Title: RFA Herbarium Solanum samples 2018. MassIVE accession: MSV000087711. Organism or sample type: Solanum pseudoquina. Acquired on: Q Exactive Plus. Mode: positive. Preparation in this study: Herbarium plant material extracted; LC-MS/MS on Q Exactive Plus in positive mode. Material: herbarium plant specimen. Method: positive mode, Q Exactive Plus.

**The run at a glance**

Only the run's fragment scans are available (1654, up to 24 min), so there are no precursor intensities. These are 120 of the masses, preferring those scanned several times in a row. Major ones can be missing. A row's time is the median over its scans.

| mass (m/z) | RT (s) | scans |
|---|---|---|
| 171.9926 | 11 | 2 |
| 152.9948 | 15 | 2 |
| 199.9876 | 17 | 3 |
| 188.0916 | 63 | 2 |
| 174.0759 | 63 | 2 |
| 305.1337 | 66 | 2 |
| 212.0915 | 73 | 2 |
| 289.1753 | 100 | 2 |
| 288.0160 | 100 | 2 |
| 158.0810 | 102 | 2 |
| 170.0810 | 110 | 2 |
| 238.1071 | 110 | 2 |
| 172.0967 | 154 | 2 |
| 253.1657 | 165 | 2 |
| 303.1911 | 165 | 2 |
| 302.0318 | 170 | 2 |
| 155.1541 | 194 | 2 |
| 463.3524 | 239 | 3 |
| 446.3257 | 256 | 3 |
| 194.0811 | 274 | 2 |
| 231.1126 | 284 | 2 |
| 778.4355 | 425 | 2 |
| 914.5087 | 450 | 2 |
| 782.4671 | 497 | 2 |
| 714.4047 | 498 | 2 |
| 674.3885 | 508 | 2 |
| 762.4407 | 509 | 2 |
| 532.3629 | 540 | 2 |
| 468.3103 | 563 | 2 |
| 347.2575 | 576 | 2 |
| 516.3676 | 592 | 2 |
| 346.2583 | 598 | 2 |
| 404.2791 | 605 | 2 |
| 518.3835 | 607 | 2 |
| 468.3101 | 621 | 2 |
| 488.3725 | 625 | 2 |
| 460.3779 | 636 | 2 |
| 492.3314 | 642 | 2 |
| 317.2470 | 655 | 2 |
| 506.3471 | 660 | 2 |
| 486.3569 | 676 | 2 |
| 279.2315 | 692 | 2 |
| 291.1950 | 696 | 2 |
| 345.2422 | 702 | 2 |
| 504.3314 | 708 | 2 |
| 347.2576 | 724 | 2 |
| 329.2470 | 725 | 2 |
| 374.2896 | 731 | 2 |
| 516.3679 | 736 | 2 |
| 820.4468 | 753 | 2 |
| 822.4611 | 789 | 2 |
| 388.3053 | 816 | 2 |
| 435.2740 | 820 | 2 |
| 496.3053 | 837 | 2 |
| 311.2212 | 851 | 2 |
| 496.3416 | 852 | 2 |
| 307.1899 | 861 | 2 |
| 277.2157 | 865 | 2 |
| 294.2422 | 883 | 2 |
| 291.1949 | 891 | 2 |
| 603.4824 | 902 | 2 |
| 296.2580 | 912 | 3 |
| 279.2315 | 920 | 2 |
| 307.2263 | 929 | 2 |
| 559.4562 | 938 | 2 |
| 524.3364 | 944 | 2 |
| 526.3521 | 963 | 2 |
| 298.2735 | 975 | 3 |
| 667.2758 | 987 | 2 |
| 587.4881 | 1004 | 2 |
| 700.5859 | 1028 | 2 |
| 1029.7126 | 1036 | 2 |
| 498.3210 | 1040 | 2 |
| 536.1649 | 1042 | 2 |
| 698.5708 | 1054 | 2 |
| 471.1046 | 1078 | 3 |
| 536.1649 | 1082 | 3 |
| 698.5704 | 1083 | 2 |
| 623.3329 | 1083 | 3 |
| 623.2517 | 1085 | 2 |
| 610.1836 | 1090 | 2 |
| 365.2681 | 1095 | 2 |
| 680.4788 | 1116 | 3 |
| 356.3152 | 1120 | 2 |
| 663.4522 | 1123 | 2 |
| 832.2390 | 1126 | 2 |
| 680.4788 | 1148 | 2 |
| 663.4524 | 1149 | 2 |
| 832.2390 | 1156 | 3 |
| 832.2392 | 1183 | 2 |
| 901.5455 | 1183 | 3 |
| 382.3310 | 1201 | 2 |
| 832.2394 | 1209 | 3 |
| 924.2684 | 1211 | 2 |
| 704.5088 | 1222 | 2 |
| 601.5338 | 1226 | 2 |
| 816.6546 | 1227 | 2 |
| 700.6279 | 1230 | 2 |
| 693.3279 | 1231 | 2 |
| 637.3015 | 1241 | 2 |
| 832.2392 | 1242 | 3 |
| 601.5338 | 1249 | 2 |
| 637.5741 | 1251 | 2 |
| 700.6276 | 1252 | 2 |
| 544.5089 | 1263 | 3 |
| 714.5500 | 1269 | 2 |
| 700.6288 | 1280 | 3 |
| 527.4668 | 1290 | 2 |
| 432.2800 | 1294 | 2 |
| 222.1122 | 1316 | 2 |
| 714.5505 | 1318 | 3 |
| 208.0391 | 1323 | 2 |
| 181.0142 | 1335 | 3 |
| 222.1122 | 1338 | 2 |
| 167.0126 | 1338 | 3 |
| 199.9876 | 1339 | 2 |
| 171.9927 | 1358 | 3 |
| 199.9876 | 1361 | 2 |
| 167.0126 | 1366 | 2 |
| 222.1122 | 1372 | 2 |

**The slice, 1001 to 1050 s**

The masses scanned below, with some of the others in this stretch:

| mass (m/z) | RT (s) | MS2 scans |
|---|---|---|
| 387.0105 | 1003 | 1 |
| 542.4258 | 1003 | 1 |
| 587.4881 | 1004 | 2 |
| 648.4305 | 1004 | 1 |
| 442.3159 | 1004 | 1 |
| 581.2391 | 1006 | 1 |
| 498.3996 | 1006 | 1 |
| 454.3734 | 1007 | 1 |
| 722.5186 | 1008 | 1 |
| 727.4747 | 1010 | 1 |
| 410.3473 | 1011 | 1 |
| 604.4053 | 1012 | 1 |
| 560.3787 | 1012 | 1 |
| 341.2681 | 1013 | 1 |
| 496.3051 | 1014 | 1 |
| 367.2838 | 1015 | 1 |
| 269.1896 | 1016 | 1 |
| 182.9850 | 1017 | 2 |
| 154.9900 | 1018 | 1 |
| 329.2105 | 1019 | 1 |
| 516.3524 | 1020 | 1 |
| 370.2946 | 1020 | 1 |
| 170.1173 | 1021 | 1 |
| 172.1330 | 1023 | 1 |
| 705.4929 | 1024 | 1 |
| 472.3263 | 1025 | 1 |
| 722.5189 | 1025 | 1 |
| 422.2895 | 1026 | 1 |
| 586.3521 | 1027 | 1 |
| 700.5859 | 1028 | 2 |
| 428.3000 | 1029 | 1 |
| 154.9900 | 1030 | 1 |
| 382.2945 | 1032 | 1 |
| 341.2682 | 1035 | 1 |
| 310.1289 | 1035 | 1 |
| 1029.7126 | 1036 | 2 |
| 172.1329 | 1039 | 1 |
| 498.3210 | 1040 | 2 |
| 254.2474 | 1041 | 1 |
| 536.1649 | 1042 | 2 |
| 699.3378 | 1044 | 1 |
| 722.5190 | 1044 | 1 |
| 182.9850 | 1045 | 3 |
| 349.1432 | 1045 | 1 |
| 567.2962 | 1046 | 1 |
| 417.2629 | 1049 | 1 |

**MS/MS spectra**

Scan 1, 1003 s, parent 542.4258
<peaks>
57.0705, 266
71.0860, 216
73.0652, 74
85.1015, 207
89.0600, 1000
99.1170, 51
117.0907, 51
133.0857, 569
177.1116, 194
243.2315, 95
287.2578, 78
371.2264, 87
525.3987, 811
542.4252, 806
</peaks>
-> Assigned ions: 525.3987 C27H57O9+, 89.0600 C4H9O2+. [M+NH4]+ of C27H56O9; a weak lead is CCCCCCCCCCCOCCOCCOCCOCCOCCOCCOCCOCCO or something close to it. Class: Organooxygen compounds.

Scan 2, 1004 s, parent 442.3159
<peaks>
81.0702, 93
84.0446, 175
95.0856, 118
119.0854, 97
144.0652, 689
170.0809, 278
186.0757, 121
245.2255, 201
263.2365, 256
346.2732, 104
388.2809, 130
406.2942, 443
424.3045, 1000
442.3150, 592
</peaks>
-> Fragments: 424.3045 C24H42NO5+, 406.2942 C24H40NO4+, 170.0809 C8H12NO3+, 144.0652 C6H10NO3+. Ion formula C24H44NO6+; adduct and structure open.

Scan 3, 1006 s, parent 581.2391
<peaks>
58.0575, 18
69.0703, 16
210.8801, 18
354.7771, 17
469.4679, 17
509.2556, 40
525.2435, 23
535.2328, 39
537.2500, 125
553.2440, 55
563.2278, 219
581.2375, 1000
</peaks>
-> Peaks explained: 563.2278 C33H31N4O5+, 553.2440 C32H33N4O5+, 537.2500 C32H33N4O4+, 509.2556 C31H33N4O3+. Ion C33H33N4O6+, likely [M+H]+ of C33H32N4O6; structure open.
Candidates for C33H32N4O6 [M+H]+, with the chance of each: CCC1=C(C)c2cc3nc(cc4[nH]c(c5c6[nH]c(cc1n2)c(C)c6C(=O)OC5=O)C(CCC(=O)O)C4C)C(C)=C3C(C)=O (0.14) | not listed (0.86)

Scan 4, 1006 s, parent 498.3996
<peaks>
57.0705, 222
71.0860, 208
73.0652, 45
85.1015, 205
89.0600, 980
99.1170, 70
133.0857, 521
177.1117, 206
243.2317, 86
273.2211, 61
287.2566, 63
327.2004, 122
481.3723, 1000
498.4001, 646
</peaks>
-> Peaks explained: 481.3723 C25H53O8+, 133.0857 C6H13O3+, 89.0600 C4H9O2+. [M+NH4]+ of C25H52O8; a weak lead is CCCCCCCCCCCOCCOCCOCCOCCOCCOCCOCCO or something close to it. Class: Organooxygen compounds.

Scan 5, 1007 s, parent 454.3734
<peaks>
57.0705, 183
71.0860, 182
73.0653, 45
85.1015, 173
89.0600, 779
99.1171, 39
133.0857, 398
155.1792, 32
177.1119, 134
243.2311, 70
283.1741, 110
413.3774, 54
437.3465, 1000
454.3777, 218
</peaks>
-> Peaks explained: 437.3465 C23H49O7+, 133.0857 C6H13O3+, 89.0600 C4H9O2+, 85.1015 C6H13+, 71.0860 C5H11+, 57.0705 C4H9+. [M+NH4]+ of C23H48O7; a weak lead is CCCCCCCCCCCOCCOCCOCCOCCOCCOCCO or something close to it.

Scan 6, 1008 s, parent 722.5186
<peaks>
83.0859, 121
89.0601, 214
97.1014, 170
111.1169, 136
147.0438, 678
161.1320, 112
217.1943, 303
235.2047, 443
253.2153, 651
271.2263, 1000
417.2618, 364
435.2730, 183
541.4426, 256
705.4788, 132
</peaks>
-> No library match. No confident formula. Fragments with one fitting formula: 161.1320 C12H17+, 111.1169 C8H15+, 97.1014 C7H13+, 89.0601 C4H9O2+, 83.0859 C6H11+. Possible markers: 89.0601 (polyethylene glycol unit).

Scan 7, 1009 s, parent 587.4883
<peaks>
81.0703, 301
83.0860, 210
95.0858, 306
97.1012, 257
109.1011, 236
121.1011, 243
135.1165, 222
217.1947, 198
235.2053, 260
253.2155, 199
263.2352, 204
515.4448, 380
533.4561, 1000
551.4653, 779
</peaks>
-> Ion formula probably C34H67O7+. A better scan would help confirm this.

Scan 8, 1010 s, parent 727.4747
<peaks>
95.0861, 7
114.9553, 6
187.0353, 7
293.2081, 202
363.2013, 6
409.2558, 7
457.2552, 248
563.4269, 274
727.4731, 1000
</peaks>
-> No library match. Candidate ion formulas, none certain: C41H68NaO9+ 0.66. The first would be C41H68O9 as [M+Na]+. If C41H68NaO9+: peaks explained: 563.4269 C32H60NaO6+, 457.2552 C25H38NaO6+, 293.2081 C16H30NaO3+.

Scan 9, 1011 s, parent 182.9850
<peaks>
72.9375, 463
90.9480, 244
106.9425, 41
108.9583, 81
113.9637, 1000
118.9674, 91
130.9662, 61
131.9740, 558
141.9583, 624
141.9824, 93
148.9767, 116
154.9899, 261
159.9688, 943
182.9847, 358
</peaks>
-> Likely inorganic or metal-containing ion.

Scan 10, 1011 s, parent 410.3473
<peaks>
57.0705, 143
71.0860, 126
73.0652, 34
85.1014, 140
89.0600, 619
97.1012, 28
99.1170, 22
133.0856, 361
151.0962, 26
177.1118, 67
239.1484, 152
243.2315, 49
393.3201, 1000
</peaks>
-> Fragment formulas: 393.3201 C21H45O6+, 239.1484 C10H23O6+, 85.1014 C6H13+, 71.0860 C5H11+, 57.0705 C4H9+. [M+NH4]+ of C21H44O6; a weak lead is 2-[2-[2-[2-(2-undecoxyethoxy)ethoxy]ethoxy]ethoxy]ethanol, CCCCCCCCCCCOCCOCCOCCOCCOCCO or something close to it. Class: Organooxygen compounds.

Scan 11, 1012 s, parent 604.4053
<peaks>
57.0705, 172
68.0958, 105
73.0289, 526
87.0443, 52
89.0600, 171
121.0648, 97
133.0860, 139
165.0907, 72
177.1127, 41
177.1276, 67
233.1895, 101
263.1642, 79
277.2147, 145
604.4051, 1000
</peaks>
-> Assigned ions: 89.0600 C4H9O2+, 73.0289 C3H5O2+, 57.0705 C4H9+. Ion C31H58NO10+, likely [M+NH4]+ of C31H54O10; structure open.
Candidates for C31H54O10 [M+NH4]+, with the chance of each: CC(C)(C)CC(C)(C)c1ccc(OCCOCCOCCOCCOCCOCCOCCOCCOC=O)cc1 (in silico) (0.17) | not listed (0.83)

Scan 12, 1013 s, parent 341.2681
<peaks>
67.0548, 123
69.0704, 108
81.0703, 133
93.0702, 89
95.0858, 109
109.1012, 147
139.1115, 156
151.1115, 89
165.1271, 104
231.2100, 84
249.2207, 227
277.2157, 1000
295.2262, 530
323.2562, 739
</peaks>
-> Assigned ions: 295.2262 C18H31O3+, 277.2157 C18H29O2+, 249.2207 C17H29O+, 139.1115 C9H15O+, 109.1012 C8H13+, 81.0703 C6H9+. Ion C20H37O4+, likely [M+H]+ of C20H36O4; structure open. Class: Fatty Acyls.

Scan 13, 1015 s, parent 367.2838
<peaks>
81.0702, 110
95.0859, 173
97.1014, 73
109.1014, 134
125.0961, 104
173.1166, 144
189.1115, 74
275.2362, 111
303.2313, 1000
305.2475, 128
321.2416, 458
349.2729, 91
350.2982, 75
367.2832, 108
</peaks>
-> Assigned ions: 321.2416 C20H33O3+, 303.2313 C20H31O2+. Ion formula C22H39O4+; adduct and structure open.

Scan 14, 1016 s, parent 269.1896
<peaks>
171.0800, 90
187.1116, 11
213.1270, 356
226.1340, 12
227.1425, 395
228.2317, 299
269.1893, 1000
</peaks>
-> Ion formula C19H25O+; adduct and structure open.

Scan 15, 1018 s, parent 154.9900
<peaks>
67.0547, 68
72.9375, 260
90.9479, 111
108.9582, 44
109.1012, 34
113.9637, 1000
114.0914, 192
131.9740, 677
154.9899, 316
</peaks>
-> Likely inorganic or metal-containing ion.

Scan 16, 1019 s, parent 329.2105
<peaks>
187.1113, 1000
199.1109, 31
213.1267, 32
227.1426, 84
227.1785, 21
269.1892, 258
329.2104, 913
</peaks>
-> Fragments: 269.1892 C19H25O+, 187.1113 C13H15O+. Ion formula C21H29O3+; adduct and structure open. Class: Prenol lipids.

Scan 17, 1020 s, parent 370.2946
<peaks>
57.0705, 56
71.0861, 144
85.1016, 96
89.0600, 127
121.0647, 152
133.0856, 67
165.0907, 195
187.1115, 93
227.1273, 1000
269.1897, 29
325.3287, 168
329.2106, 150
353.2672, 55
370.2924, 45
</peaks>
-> Assigned ions: 227.1273 C12H19O4+, 187.1115 C13H15O+, 165.0907 C10H13O2+, 121.0647 C8H9O+, 85.1016 C6H13+, 71.0861 C5H11+. Ion C21H40NO4+, likely [M+NH4]+ of C21H36O4; structure open. Class: Phenol ethers.
Candidates for C21H36O4 [M+NH4]+, with the chance of each: CCCCCCC(C)(C)c1ccc(OCCOCCOCCO)cc1 (0.29) | not listed (0.71)

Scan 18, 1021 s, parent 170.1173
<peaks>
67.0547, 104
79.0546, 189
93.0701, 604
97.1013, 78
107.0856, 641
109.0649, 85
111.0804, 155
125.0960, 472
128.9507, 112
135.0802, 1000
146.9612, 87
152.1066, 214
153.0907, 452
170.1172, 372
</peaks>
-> Fragments: 135.0802 C9H11O+, 125.0960 C8H13O+, 107.0856 C8H11+, 93.0701 C7H9+. Ion formula C9H16NO2+; adduct and structure open.

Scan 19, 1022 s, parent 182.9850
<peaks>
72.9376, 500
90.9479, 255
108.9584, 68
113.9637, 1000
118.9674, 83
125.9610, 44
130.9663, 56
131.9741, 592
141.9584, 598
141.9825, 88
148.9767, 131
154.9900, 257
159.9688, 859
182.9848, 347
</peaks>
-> Likely inorganic or metal-containing ion.

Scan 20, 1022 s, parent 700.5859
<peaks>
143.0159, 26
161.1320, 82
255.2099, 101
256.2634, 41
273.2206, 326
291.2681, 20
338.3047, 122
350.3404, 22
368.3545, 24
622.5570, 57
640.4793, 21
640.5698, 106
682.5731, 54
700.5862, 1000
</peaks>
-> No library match. No confident formula. Fragments with one fitting formula: 161.1320 C12H17+.

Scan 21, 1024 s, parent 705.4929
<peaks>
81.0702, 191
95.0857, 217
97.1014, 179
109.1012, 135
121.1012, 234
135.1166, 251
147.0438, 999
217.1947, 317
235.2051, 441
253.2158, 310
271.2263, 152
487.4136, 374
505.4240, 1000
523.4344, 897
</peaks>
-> Assigned ions: 523.4344 C32H59O5+, 505.4240 C32H57O4+, 147.0438 C9H7O2+. Ion C41H69O9+, likely [M+H]+ of C41H68O9; structure open.

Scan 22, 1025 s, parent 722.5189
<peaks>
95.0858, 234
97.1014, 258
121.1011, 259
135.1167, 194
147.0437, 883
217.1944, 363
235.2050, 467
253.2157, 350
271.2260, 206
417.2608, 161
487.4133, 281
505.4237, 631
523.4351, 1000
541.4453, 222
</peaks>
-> Appears at about the same time as scan 21, and together they fit one molecule, C41H68O9, as [M+H]+ there and [M+NH4]+ here. That would make the ion C41H72NO9+.

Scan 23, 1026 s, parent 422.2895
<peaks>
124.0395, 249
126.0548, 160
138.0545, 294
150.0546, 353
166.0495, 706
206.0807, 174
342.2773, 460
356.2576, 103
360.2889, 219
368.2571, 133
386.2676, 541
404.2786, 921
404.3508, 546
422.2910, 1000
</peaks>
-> Assigned ions: 404.2786 C24H38NO4+, 166.0495 C8H8NO3+. Ion formula C24H40NO5+; adduct and structure open.

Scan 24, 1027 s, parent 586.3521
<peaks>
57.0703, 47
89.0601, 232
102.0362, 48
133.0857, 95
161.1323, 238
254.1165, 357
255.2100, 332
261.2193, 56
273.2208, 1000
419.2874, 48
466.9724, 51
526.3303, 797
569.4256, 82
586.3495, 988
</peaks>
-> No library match. Candidate ion formulas, none certain: C37H48NO5+ 0.69. If C37H48NO5+: fragment formulas: 526.3303 C35H44NO3+, 273.2208 C19H29O+, 255.2100 C19H27+, 254.1165 C16H16NO2+. Precursor loses C2H4O2 to 526.3303.

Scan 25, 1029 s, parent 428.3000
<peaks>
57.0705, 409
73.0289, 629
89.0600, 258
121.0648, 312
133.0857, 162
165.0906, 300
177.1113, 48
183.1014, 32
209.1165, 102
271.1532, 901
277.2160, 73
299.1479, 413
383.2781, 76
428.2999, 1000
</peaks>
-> Assigned ions: 299.1479 C15H23O6+, 271.1532 C14H23O5+, 165.0906 C10H13O2+, 121.0648 C8H9O+, 73.0289 C3H5O2+, 57.0705 C4H9+. Ion C23H42NO6+, likely [M+NH4]+ of C23H38O6; structure open. Class: Benzene and substituted derivatives.
Candidates for C23H38O6 [M+NH4]+, with the chance of each: CC(C)(C)CC(C)(C)c1ccc(OCCOCCOCCOCCOC=O)cc1 (in silico) (0.19) | not listed (0.81)

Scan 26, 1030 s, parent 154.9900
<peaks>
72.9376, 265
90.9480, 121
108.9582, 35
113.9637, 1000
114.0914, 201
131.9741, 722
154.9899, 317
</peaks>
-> Likely inorganic or metal-containing ion.

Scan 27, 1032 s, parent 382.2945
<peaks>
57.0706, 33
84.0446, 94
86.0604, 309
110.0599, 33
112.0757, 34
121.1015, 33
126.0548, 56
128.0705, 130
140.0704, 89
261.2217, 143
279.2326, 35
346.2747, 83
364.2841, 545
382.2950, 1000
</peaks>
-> Peaks explained: 364.2841 C22H38NO3+, 261.2217 C18H29O+, 140.0704 C7H10NO2+, 128.0705 C6H10NO2+, 86.0604 C4H8NO+, 84.0446 C4H6NO+. Ion formula C22H40NO4+; adduct and structure open.

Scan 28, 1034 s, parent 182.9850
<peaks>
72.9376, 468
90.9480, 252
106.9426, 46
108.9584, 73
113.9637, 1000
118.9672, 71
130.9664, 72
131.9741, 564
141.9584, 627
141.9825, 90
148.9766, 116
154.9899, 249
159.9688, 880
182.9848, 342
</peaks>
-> Likely inorganic or metal-containing ion.

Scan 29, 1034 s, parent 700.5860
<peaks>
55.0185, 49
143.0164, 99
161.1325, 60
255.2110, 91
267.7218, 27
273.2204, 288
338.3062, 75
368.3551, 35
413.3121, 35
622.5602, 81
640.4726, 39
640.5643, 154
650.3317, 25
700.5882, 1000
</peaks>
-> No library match. No confident formula. Precursor loses C2H4O2 to 640.5643. Fragments with one fitting formula: 161.1325 C12H17+.

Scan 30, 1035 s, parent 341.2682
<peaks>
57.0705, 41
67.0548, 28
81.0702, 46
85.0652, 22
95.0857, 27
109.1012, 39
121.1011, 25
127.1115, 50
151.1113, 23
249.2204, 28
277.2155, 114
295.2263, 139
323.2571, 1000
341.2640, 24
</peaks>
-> Peaks explained: 323.2571 C20H35O3+, 295.2263 C18H31O3+, 277.2155 C18H29O2+, 127.1115 C8H15O+, 81.0702 C6H9+, 57.0705 C4H9+. Ion C20H37O4+, likely [M+H]+ of C20H36O4; structure open. Class: Fatty Acyls.

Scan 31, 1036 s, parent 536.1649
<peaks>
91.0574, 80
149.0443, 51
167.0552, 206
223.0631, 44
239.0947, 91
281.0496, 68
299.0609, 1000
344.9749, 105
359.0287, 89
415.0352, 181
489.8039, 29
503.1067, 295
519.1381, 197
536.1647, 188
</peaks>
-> Likely siloxane background ion.

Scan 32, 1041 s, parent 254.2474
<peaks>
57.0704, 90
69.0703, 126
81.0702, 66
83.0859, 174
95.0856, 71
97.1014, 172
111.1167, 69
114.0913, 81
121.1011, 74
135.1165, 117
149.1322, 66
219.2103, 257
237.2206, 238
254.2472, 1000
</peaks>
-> Peaks explained: 237.2206 C16H29O+, 219.2103 C16H27+. Ion C16H32NO+, likely [M+H]+ of C16H31NO; structure open.

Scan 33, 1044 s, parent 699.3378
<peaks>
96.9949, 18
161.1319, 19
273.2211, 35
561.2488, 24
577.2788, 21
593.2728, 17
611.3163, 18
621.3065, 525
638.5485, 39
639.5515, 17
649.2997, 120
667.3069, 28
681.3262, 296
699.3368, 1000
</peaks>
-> Assigned ions: 681.3262 C39H45N4O7+, 649.2997 C38H41N4O6+, 621.3065 C37H41N4O5+, 561.2488 C33H37O8+, 273.2211 C19H29O+. Ion formula probably C39H47N4O8+.

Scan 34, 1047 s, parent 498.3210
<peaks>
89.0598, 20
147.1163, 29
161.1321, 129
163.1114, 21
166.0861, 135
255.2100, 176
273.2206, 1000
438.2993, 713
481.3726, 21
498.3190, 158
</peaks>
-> Fragment formulas: 438.2993 C28H40NO3+, 273.2206 C19H29O+, 255.2100 C19H27+. Ion formula C30H44NO5+; adduct and structure open.

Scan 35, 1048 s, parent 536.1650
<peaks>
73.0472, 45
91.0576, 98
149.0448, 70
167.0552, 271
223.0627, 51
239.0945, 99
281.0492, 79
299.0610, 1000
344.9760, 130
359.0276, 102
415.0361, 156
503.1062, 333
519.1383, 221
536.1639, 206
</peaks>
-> Likely siloxane background ion.

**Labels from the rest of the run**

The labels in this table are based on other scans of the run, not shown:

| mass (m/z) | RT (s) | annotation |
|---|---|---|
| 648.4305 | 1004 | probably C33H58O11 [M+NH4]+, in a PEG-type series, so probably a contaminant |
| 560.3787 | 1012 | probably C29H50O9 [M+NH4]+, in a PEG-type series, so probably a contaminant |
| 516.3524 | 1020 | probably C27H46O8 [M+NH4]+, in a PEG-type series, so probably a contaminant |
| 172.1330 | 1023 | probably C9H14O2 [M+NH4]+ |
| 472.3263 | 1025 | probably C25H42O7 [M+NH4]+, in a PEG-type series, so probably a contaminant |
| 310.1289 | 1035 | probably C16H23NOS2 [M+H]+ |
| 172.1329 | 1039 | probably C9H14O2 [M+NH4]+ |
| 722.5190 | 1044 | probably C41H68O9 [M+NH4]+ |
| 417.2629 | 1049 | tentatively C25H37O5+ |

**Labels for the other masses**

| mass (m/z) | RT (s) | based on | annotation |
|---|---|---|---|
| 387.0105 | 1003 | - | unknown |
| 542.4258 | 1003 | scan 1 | tentatively CCCCCCCCCCCOCCOCCOCCOCCOCCOCCOCCOCCO or an isomer, C27H56O9 [M+NH4]+, usually a lab contaminant |
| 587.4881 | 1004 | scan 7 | tentatively C34H67O7+ |
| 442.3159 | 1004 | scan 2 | C24H44NO6+ |
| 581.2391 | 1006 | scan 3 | probably C33H32N4O6 [M+H]+ |
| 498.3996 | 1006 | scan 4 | tentatively CCCCCCCCCCCOCCOCCOCCOCCOCCOCCOCCO or an isomer, C25H52O8 [M+NH4]+, usually a lab contaminant |
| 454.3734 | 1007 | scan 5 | tentatively CCCCCCCCCCCOCCOCCOCCOCCOCCOCCO or an isomer, C23H48O7 [M+NH4]+, usually a lab contaminant |
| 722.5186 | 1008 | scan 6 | unknown |
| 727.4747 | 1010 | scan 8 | unknown |
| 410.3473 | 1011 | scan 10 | tentatively 2-[2-[2-[2-(2-undecoxyethoxy)ethoxy]ethoxy]ethoxy]ethanol or an isomer, C21H44O6 [M+NH4]+, usually a lab contaminant |
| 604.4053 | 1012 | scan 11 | probably C31H54O10 [M+NH4]+, in a PEG-type series, so probably a contaminant |
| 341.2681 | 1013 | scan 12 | probably C20H36O4 [M+H]+ |
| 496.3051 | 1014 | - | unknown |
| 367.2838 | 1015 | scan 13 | C22H39O4+ |
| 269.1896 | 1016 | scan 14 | C19H25O+ |
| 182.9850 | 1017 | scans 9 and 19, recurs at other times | probably an inorganic or metal-containing ion (perhaps background, or a peak's tail) |
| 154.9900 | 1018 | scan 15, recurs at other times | probably an inorganic or metal-containing ion (perhaps background, or a peak's tail) |
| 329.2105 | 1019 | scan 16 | C21H29O3+ |
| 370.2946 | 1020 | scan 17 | probably C21H36O4 [M+NH4]+ |
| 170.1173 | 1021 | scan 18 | C9H16NO2+ |
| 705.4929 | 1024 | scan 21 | probably C41H68O9 [M+H]+ |
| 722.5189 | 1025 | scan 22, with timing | probably [M+NH4]+ of the molecule that gives 705.4929 (C41H68O9) |
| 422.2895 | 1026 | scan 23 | C24H40NO5+ |
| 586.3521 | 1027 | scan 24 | unknown |
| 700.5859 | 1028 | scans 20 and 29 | unknown |
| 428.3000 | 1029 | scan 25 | probably C23H38O6 [M+NH4]+, in a PEG-type series, so probably a contaminant |
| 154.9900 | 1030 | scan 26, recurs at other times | probably an inorganic or metal-containing ion (perhaps background, or a peak's tail) |
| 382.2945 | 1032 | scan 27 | C22H40NO4+ |
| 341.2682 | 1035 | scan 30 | probably C20H36O4 [M+H]+ |
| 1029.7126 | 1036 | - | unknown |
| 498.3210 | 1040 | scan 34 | C30H44NO5+ |
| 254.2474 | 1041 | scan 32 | probably C16H31NO [M+H]+ |
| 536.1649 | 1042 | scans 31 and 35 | probably a siloxane background ion |
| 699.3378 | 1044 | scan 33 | tentatively C39H47N4O8+ |
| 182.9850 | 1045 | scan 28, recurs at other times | probably an inorganic or metal-containing ion (perhaps background, or a peak's tail) |
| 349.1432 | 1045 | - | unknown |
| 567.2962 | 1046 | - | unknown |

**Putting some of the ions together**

- At 1024 s, 2 masses probably come from one molecule, C41H68O9: 705.4929 [M+H]+ and 722.5189 [M+NH4]+.